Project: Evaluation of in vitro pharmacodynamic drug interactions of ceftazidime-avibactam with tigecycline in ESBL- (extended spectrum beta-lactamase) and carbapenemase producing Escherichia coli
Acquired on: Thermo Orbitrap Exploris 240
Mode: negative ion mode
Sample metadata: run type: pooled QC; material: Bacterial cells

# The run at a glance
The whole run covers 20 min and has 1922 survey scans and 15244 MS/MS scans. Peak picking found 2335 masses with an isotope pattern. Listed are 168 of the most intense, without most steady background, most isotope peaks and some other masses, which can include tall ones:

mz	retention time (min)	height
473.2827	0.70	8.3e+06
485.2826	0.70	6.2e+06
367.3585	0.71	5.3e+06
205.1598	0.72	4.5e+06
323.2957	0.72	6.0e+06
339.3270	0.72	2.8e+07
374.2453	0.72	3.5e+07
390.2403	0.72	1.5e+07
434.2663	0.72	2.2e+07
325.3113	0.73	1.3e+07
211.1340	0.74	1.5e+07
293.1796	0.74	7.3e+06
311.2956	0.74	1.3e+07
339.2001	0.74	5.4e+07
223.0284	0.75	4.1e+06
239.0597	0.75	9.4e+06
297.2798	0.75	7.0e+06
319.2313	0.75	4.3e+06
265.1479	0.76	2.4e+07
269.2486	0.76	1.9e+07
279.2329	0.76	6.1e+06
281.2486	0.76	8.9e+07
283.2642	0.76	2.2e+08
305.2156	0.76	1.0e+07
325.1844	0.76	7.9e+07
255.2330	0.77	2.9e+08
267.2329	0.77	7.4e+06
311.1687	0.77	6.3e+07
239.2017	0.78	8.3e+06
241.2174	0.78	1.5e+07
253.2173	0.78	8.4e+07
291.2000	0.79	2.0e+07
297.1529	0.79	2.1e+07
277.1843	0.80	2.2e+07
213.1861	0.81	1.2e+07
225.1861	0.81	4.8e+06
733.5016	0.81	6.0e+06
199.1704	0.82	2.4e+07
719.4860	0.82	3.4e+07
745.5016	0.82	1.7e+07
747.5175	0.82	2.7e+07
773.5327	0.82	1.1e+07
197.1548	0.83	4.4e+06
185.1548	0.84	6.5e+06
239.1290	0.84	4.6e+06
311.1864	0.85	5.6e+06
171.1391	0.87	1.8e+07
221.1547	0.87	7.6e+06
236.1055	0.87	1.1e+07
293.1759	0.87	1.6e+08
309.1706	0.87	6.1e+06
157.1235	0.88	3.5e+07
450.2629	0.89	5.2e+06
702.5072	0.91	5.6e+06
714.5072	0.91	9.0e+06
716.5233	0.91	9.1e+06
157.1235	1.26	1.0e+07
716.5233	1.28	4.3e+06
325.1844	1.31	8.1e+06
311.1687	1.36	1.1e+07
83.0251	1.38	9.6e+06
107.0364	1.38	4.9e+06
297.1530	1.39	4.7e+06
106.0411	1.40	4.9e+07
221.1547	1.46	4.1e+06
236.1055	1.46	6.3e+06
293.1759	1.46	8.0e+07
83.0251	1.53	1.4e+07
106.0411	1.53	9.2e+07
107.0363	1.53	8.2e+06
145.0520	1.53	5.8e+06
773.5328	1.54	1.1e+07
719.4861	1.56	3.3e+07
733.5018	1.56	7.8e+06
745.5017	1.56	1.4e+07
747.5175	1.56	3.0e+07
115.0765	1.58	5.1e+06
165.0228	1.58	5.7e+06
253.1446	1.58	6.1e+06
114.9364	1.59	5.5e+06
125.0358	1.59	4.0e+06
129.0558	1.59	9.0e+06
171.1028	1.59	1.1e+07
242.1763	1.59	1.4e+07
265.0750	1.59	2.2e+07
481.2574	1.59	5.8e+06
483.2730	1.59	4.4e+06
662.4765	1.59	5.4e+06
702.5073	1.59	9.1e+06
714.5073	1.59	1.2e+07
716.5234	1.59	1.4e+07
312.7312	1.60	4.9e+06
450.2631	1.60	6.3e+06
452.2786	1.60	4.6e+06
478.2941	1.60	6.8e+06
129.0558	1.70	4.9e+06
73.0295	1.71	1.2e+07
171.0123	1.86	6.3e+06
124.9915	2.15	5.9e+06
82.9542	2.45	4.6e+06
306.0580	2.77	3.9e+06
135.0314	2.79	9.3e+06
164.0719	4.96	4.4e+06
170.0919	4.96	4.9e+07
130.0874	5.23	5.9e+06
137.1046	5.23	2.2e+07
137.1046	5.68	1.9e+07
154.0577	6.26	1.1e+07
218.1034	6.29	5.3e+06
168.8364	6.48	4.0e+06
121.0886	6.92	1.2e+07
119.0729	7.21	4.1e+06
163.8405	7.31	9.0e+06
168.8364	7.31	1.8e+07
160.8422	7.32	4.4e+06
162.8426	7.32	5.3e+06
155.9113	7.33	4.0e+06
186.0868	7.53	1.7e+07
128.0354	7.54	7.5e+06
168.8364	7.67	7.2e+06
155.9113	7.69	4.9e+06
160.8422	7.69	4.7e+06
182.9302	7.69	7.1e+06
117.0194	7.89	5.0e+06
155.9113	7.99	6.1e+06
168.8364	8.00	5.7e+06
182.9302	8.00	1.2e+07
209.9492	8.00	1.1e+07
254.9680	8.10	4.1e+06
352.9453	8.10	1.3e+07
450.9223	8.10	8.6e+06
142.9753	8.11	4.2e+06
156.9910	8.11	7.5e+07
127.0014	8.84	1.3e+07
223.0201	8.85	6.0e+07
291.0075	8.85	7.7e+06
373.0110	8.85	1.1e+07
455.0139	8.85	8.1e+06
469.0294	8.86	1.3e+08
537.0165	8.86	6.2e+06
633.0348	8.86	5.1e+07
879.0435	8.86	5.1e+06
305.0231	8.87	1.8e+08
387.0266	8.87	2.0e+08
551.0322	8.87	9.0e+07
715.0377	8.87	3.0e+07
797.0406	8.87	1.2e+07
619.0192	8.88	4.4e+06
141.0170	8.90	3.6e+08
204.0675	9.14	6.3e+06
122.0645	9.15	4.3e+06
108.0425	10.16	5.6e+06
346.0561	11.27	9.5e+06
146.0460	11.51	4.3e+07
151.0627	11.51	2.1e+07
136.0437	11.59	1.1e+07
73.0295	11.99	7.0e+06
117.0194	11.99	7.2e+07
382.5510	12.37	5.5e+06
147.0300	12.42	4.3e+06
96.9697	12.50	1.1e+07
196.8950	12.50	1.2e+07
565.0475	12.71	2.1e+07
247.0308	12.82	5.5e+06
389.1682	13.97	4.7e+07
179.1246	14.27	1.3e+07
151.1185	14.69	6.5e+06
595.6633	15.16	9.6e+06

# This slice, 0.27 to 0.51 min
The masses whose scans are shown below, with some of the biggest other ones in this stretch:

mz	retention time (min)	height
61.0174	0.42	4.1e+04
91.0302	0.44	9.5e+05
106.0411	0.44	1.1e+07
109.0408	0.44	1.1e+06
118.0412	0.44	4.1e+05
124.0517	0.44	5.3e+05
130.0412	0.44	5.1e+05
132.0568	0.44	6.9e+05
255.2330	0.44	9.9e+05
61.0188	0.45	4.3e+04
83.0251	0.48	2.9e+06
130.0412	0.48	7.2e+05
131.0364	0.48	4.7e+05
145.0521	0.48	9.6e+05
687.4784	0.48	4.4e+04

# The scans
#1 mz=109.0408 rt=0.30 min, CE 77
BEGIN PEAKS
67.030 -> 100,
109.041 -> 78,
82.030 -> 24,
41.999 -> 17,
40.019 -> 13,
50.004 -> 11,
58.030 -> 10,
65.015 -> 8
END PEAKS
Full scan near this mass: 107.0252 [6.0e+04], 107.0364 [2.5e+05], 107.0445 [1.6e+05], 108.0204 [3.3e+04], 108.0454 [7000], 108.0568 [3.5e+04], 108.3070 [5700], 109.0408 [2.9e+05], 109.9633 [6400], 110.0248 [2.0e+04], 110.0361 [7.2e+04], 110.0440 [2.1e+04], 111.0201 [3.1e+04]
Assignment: Ion C5H5N2O-, likely [M-H]- of C5H6N2O; structure open. Confidence 0.99.
Peak formulas, by exact mass: m/z 109.041 C5H5N2O- (precursor); m/z 82.030 C4H4NO-; m/z 67.030 C3H3N2-; m/z 65.015 C3HN2-; m/z 50.004 C3N-; m/z 41.999 CNO-; m/z 40.019 C2H2N-
Possible structures for C5H6N2O [M-H]- (probability): 31% N-[(Z)-2-cyanoethenyl]acetamide, CC(=O)NC=CC#N; 8% N-(1-cyanoethenyl)acetamide, C=C(C#N)NC(C)=O; 61% not listed

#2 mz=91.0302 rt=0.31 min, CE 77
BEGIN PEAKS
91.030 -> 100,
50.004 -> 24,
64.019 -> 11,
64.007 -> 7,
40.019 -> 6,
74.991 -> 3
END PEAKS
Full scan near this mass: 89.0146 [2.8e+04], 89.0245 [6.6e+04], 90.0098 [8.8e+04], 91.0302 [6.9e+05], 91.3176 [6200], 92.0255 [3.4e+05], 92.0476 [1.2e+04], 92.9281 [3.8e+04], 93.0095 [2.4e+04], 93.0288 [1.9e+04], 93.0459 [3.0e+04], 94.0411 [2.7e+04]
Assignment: Composition C5H3N2-; not identified further. Confidence 1.00.
Peak formulas, by exact mass: m/z 91.030 C5H3N2- (precursor); m/z 64.019 C4H2N-; m/z 64.007 C3N2-•; m/z 50.004 C3N-

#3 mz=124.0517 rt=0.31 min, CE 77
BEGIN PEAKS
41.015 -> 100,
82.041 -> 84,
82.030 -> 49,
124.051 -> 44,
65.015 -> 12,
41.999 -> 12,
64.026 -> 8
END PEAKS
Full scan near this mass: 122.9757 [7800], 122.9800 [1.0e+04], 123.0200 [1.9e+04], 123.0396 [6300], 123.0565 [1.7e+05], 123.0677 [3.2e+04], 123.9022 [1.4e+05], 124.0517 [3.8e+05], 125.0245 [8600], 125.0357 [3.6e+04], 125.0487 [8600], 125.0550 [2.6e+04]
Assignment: Composition C5H6N3O-; not identified further. Confidence 1.00.
Peak formulas, by exact mass: m/z 124.051 C5H6N3O- (precursor); m/z 82.041 C3H4N3-; m/z 82.030 C4H4NO-; m/z 65.015 C3HN2-; m/z 41.999 CNO-

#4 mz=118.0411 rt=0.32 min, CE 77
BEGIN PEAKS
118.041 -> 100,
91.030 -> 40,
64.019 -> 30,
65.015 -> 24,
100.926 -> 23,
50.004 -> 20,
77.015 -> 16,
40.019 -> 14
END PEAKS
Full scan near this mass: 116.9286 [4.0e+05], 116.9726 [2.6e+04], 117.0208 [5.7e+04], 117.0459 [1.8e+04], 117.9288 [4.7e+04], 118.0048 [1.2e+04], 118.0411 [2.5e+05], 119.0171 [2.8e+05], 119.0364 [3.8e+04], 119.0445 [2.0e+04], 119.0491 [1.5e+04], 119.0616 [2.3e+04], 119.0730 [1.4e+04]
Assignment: Composition C6H4N3-; not identified further. Confidence 1.00.
Peak formulas, by exact mass: m/z 118.041 C6H4N3- (precursor); m/z 91.030 C5H3N2-; m/z 77.015 C4HN2-; m/z 65.015 C3HN2-; m/z 64.019 C4H2N-; m/z 50.004 C3N-; m/z 40.019 C2H2N-

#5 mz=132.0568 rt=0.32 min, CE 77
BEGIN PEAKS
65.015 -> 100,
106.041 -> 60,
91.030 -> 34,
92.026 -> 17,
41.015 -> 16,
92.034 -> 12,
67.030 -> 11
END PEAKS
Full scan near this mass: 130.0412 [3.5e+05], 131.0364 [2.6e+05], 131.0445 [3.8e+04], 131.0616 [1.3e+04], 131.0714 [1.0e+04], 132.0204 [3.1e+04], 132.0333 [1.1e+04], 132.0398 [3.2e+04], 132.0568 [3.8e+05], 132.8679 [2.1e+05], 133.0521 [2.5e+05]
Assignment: Ion C7H6N3-, likely [M-H]- of C7H7N3; structure open. Confidence 0.95.
Peak formulas, by exact mass: m/z 106.041 C5H4N3-; m/z 92.026 C4H2N3-; m/z 91.030 C5H3N2-; m/z 67.030 C3H3N2-; m/z 65.015 C3HN2-

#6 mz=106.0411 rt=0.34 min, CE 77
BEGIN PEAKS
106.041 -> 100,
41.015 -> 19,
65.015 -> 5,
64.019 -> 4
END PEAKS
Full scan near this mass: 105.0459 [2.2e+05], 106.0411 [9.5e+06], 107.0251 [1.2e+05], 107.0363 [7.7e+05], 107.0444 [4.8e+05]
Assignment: Composition C5H4N3-; not identified further. Confidence 1.00.
Peak formulas, by exact mass: m/z 106.041 C5H4N3- (precursor); m/z 65.015 C3HN2-; m/z 64.019 C4H2N-

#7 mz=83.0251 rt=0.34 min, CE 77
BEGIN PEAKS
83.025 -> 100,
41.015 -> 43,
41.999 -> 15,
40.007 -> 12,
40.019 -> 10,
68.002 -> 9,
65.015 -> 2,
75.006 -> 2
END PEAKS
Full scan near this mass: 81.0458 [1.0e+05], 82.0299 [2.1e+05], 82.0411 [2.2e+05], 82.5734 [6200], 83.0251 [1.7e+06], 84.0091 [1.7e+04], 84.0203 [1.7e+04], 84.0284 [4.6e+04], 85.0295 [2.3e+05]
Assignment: Composition C3H3N2O-; not identified further. Confidence 1.00.
Peak formulas, by exact mass: m/z 83.025 C3H3N2O- (precursor); m/z 68.002 C2N2O-•; m/z 65.015 C3HN2-; m/z 41.999 CNO-; m/z 40.019 C2H2N-

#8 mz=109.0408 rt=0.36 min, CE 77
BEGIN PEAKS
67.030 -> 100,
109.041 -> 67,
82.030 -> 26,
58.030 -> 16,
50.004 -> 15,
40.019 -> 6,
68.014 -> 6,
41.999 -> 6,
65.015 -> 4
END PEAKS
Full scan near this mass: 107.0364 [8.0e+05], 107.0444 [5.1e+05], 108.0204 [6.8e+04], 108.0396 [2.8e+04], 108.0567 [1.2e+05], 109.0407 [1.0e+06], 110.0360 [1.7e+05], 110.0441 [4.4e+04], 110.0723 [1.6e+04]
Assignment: Ion C5H5N2O-, likely [M-H]- of C5H6N2O; structure open. Confidence 0.99.
Peak formulas, by exact mass: m/z 109.041 C5H5N2O- (precursor); m/z 82.030 C4H4NO-; m/z 68.014 C3H2NO-; m/z 67.030 C3H3N2-; m/z 65.015 C3HN2-; m/z 50.004 C3N-; m/z 41.999 CNO-; m/z 40.019 C2H2N-
Possible structures for C5H6N2O [M-H]- (probability): 31% N-[(Z)-2-cyanoethenyl]acetamide, CC(=O)NC=CC#N; 8% N-(1-cyanoethenyl)acetamide, C=C(C#N)NC(C)=O; 61% not listed

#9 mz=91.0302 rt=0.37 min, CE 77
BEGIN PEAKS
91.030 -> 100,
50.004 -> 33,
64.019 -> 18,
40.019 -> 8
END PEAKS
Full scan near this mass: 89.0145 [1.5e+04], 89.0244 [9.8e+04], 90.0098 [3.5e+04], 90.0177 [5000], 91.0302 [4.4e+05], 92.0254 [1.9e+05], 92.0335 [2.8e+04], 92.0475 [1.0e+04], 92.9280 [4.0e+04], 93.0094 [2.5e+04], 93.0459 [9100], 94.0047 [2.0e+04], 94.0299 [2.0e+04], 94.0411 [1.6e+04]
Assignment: Composition C5H3N2-; not identified further. Confidence 1.00.
Peak formulas, by exact mass: m/z 91.030 C5H3N2- (precursor); m/z 64.019 C4H2N-; m/z 50.004 C3N-

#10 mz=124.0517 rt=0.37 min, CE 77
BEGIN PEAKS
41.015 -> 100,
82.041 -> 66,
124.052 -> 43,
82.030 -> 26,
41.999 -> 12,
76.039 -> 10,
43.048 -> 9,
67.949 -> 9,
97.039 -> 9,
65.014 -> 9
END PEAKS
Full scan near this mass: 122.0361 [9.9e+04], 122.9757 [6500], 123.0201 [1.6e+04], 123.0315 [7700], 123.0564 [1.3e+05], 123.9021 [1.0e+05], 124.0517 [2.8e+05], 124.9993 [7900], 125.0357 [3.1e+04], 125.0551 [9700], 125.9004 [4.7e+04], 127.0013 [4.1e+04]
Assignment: Composition C5H6N3O-; not identified further. Confidence 1.00.
Peak formulas, by exact mass: m/z 124.052 C5H6N3O- (precursor); m/z 82.041 C3H4N3-; m/z 82.030 C4H4NO-; m/z 65.014 C3HN2-; m/z 41.999 CNO-

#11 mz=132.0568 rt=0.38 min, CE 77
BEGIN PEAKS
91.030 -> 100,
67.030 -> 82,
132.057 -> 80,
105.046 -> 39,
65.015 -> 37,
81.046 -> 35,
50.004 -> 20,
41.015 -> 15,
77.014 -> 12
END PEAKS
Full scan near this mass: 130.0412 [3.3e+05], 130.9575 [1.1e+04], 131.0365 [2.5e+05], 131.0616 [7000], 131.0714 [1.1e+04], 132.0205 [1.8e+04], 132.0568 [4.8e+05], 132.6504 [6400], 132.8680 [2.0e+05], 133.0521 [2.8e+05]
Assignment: Composition C7H6N3-; not identified further. Confidence 1.00.
Peak formulas, by exact mass: m/z 132.057 C7H6N3- (precursor); m/z 105.046 C6H5N2-; m/z 91.030 C5H3N2-; m/z 77.014 C4HN2-; m/z 67.030 C3H3N2-; m/z 65.015 C3HN2-; m/z 50.004 C3N-

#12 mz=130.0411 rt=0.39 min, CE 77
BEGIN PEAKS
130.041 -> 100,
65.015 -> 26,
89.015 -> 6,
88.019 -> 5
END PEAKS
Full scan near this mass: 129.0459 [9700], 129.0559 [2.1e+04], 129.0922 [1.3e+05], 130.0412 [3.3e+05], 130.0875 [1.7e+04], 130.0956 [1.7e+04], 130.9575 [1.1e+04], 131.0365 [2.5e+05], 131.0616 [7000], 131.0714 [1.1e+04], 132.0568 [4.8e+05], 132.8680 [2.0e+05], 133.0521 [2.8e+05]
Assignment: Ion C7H4N3-, likely [M-H]- of C7H5N3; structure open. Confidence 0.99.
Peak formulas, by exact mass: m/z 130.041 C7H4N3- (precursor); m/z 65.015 C3HN2-
Possible structures for C7H5N3 [M-H]- (probability): 13% 2-methylprop-1-ene-1,1,3-tricarbonitrile, CC(CC#N)=C(C#N)C#N; 4% 2-(1,3-dihydropyrrol-2-ylidene)propanedinitrile, N#CC(C#N)=C1CC=CN1; 3% Cc1[nH]c(C#N)cc1C#N (in silico); 3% (4-iminocyclohexa-2,5-dien-1-ylidene)cyanamide, N#CN=C1C=CC(=N)C=C1; 77% not listed

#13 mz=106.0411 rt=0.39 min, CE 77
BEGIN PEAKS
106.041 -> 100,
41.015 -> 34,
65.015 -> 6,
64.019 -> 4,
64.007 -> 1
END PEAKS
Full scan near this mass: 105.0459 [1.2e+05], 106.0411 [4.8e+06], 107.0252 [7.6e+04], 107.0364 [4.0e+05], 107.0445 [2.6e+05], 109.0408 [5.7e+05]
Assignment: Ion C5H4N3-, likely [M-H]- of C5H5N3; structure open. Confidence 0.90.
Peak formulas, by exact mass: m/z 106.041 C5H4N3- (precursor); m/z 65.015 C3HN2-; m/z 64.019 C4H2N-
Possible structures for C5H5N3 [M-H]- (probability): 6% 5-ethynyl-1H-imidazol-2-amine, C#Cc1cnc(N)[nH]1; 4% CC(CC#N)=NC#N (in silico); 90% not listed

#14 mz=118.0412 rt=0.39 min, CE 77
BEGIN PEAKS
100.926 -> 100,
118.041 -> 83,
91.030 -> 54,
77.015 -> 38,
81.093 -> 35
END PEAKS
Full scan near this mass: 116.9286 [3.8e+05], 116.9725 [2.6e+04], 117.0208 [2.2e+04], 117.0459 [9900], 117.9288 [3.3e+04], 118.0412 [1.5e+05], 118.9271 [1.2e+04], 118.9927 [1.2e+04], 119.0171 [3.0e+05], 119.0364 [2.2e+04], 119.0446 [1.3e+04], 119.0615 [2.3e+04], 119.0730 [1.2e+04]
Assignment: Ion C6H4N3-, likely [M-H]- of C6H5N3; structure open.

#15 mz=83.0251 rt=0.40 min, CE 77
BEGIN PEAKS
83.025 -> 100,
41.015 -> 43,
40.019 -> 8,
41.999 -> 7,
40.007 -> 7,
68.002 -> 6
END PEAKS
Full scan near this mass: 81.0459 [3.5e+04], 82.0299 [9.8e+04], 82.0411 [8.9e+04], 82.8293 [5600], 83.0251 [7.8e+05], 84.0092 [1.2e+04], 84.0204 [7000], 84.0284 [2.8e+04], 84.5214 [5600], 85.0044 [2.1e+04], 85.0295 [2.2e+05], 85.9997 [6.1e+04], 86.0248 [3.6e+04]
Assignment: Ion C3H3N2O-, likely [M-H]- of C3H4N2O; structure open. Confidence 0.98.
Peak formulas, by exact mass: m/z 83.025 C3H3N2O- (precursor); m/z 68.002 C2N2O-•; m/z 41.999 CNO-; m/z 40.019 C2H2N-
Possible structures for C3H4N2O [M-H]- (probability): 25% N-cyanoacetamide, CC(=O)NC#N; 75% not listed

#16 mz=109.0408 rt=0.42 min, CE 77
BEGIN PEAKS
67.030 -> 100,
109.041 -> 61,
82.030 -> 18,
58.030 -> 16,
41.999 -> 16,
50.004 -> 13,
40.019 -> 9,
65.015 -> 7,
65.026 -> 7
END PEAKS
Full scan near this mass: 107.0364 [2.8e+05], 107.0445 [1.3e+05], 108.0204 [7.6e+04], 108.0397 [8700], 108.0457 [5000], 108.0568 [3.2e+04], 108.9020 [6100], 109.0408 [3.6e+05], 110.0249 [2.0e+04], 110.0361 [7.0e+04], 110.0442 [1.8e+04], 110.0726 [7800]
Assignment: Ion C5H5N2O-, likely [M-H]- of C5H6N2O; structure open. Confidence 0.99.
Peak formulas, by exact mass: m/z 109.041 C5H5N2O- (precursor); m/z 82.030 C4H4NO-; m/z 67.030 C3H3N2-; m/z 65.015 C3HN2-; m/z 50.004 C3N-; m/z 41.999 CNO-; m/z 40.019 C2H2N-
Possible structures for C5H6N2O [M-H]- (probability): 31% N-[(Z)-2-cyanoethenyl]acetamide, CC(=O)NC=CC#N; 8% N-(1-cyanoethenyl)acetamide, C=C(C#N)NC(C)=O; 61% not listed

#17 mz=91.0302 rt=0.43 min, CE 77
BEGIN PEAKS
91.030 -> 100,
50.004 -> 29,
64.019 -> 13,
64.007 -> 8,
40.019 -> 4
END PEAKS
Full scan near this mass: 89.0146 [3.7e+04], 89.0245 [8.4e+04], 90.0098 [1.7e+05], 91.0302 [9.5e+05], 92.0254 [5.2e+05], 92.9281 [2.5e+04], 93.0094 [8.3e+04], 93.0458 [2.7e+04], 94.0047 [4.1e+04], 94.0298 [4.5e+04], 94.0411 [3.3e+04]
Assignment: Ion C5H3N2-, likely [M-H]- of C5H4N2; structure open. Confidence 0.98.
Peak formulas, by exact mass: m/z 91.030 C5H3N2- (precursor); m/z 64.019 C4H2N-; m/z 64.007 C3N2-•; m/z 50.004 C3N-
Possible structures for C5H4N2 [M-H]- (probability): 8% Pyrrole-2-carbonitrile, N#Cc1ccc[nH]1; 6% 1H-pyrrole-3-carbonitrile, N#Cc1cc[nH]c1; 86% not listed

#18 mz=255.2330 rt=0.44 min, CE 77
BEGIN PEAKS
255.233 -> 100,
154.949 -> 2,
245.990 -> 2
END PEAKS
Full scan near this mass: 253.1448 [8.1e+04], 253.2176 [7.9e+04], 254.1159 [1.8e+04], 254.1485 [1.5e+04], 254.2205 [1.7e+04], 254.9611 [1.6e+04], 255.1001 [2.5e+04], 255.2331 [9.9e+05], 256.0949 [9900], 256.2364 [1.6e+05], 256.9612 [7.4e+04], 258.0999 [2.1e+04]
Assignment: Composition C16H31O2-; not identified further. A better scan would help confirm this.

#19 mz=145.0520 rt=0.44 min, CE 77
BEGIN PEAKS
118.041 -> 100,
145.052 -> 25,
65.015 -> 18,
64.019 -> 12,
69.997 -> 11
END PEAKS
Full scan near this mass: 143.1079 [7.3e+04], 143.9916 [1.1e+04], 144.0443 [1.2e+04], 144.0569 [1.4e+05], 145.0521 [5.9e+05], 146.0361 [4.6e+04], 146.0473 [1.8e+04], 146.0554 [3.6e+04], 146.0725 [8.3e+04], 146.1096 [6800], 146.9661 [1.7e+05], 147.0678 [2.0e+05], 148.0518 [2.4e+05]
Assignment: Ion C7H5N4-, likely [M-H]- of C7H6N4; structure open. Confidence 0.97.
Peak formulas, by exact mass: m/z 145.052 C7H5N4- (precursor); m/z 118.041 C6H4N3-; m/z 65.015 C3HN2-; m/z 64.019 C4H2N-

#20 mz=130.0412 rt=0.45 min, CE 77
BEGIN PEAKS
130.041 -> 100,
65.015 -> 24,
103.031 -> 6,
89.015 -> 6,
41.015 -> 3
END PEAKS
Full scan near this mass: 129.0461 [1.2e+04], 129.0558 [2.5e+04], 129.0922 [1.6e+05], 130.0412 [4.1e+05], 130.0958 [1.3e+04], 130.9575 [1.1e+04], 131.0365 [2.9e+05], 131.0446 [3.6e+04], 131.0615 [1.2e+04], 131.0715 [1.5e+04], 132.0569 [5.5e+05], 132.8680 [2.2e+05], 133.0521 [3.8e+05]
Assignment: Ion C7H4N3-, likely [M-H]- of C7H5N3; structure open. Confidence 0.98.
Peak formulas, by exact mass: m/z 130.041 C7H4N3- (precursor); m/z 65.015 C3HN2-
Possible structures for C7H5N3 [M-H]- (probability): 13% 2-methylprop-1-ene-1,1,3-tricarbonitrile, CC(CC#N)=C(C#N)C#N; 4% 2-(1,3-dihydropyrrol-2-ylidene)propanedinitrile, N#CC(C#N)=C1CC=CN1; 3% Cc1[nH]c(C#N)cc1C#N (in silico); 3% (4-iminocyclohexa-2,5-dien-1-ylidene)cyanamide, N#CN=C1C=CC(=N)C=C1; 77% not listed

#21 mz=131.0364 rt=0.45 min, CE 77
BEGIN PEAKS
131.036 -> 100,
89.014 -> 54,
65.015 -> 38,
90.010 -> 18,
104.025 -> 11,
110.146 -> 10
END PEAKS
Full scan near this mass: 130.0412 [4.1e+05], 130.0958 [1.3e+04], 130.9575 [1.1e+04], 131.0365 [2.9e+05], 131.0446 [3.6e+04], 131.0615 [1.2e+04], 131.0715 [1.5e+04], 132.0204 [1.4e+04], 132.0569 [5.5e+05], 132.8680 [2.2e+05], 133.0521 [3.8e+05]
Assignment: Composition C6H3N4-; not identified further. Confidence 1.00. Likely class: Organonitrogen compounds.
Peak formulas, by exact mass: m/z 131.036 C6H3N4- (precursor); m/z 90.010 C4N3-; m/z 65.015 C3HN2-

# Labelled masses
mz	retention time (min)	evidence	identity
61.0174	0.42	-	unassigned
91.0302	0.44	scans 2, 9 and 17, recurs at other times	probably C5H4N2 [M-H]- (perhaps background, or a peak's tail)
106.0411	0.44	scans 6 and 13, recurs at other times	probably C5H5N3 [M-H]- (perhaps background, or a peak's tail)
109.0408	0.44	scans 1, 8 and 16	probably C5H6N2O [M-H]-
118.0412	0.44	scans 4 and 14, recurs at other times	probably C6H5N3 [M-H]- (perhaps background, or a peak's tail)
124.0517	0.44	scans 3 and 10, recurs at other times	C5H6N3O- (perhaps background, or a peak's tail)
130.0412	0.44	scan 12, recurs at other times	probably C7H5N3 [M-H]- (perhaps background, or a peak's tail)
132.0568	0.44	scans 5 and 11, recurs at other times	probably C7H7N3 [M-H]- (perhaps background, or a peak's tail)
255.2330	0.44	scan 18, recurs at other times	probably C16H31O2- (perhaps background, or a peak's tail)
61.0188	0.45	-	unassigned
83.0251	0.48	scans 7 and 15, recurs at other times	probably C3H4N2O [M-H]- (perhaps background, or a peak's tail)
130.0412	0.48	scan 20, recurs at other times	probably C7H5N3 [M-H]- (perhaps background, or a peak's tail)
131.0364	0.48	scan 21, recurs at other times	C6H3N4- (perhaps background, or a peak's tail)
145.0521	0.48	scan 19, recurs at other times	probably C7H6N4 [M-H]- (perhaps background, or a peak's tail)
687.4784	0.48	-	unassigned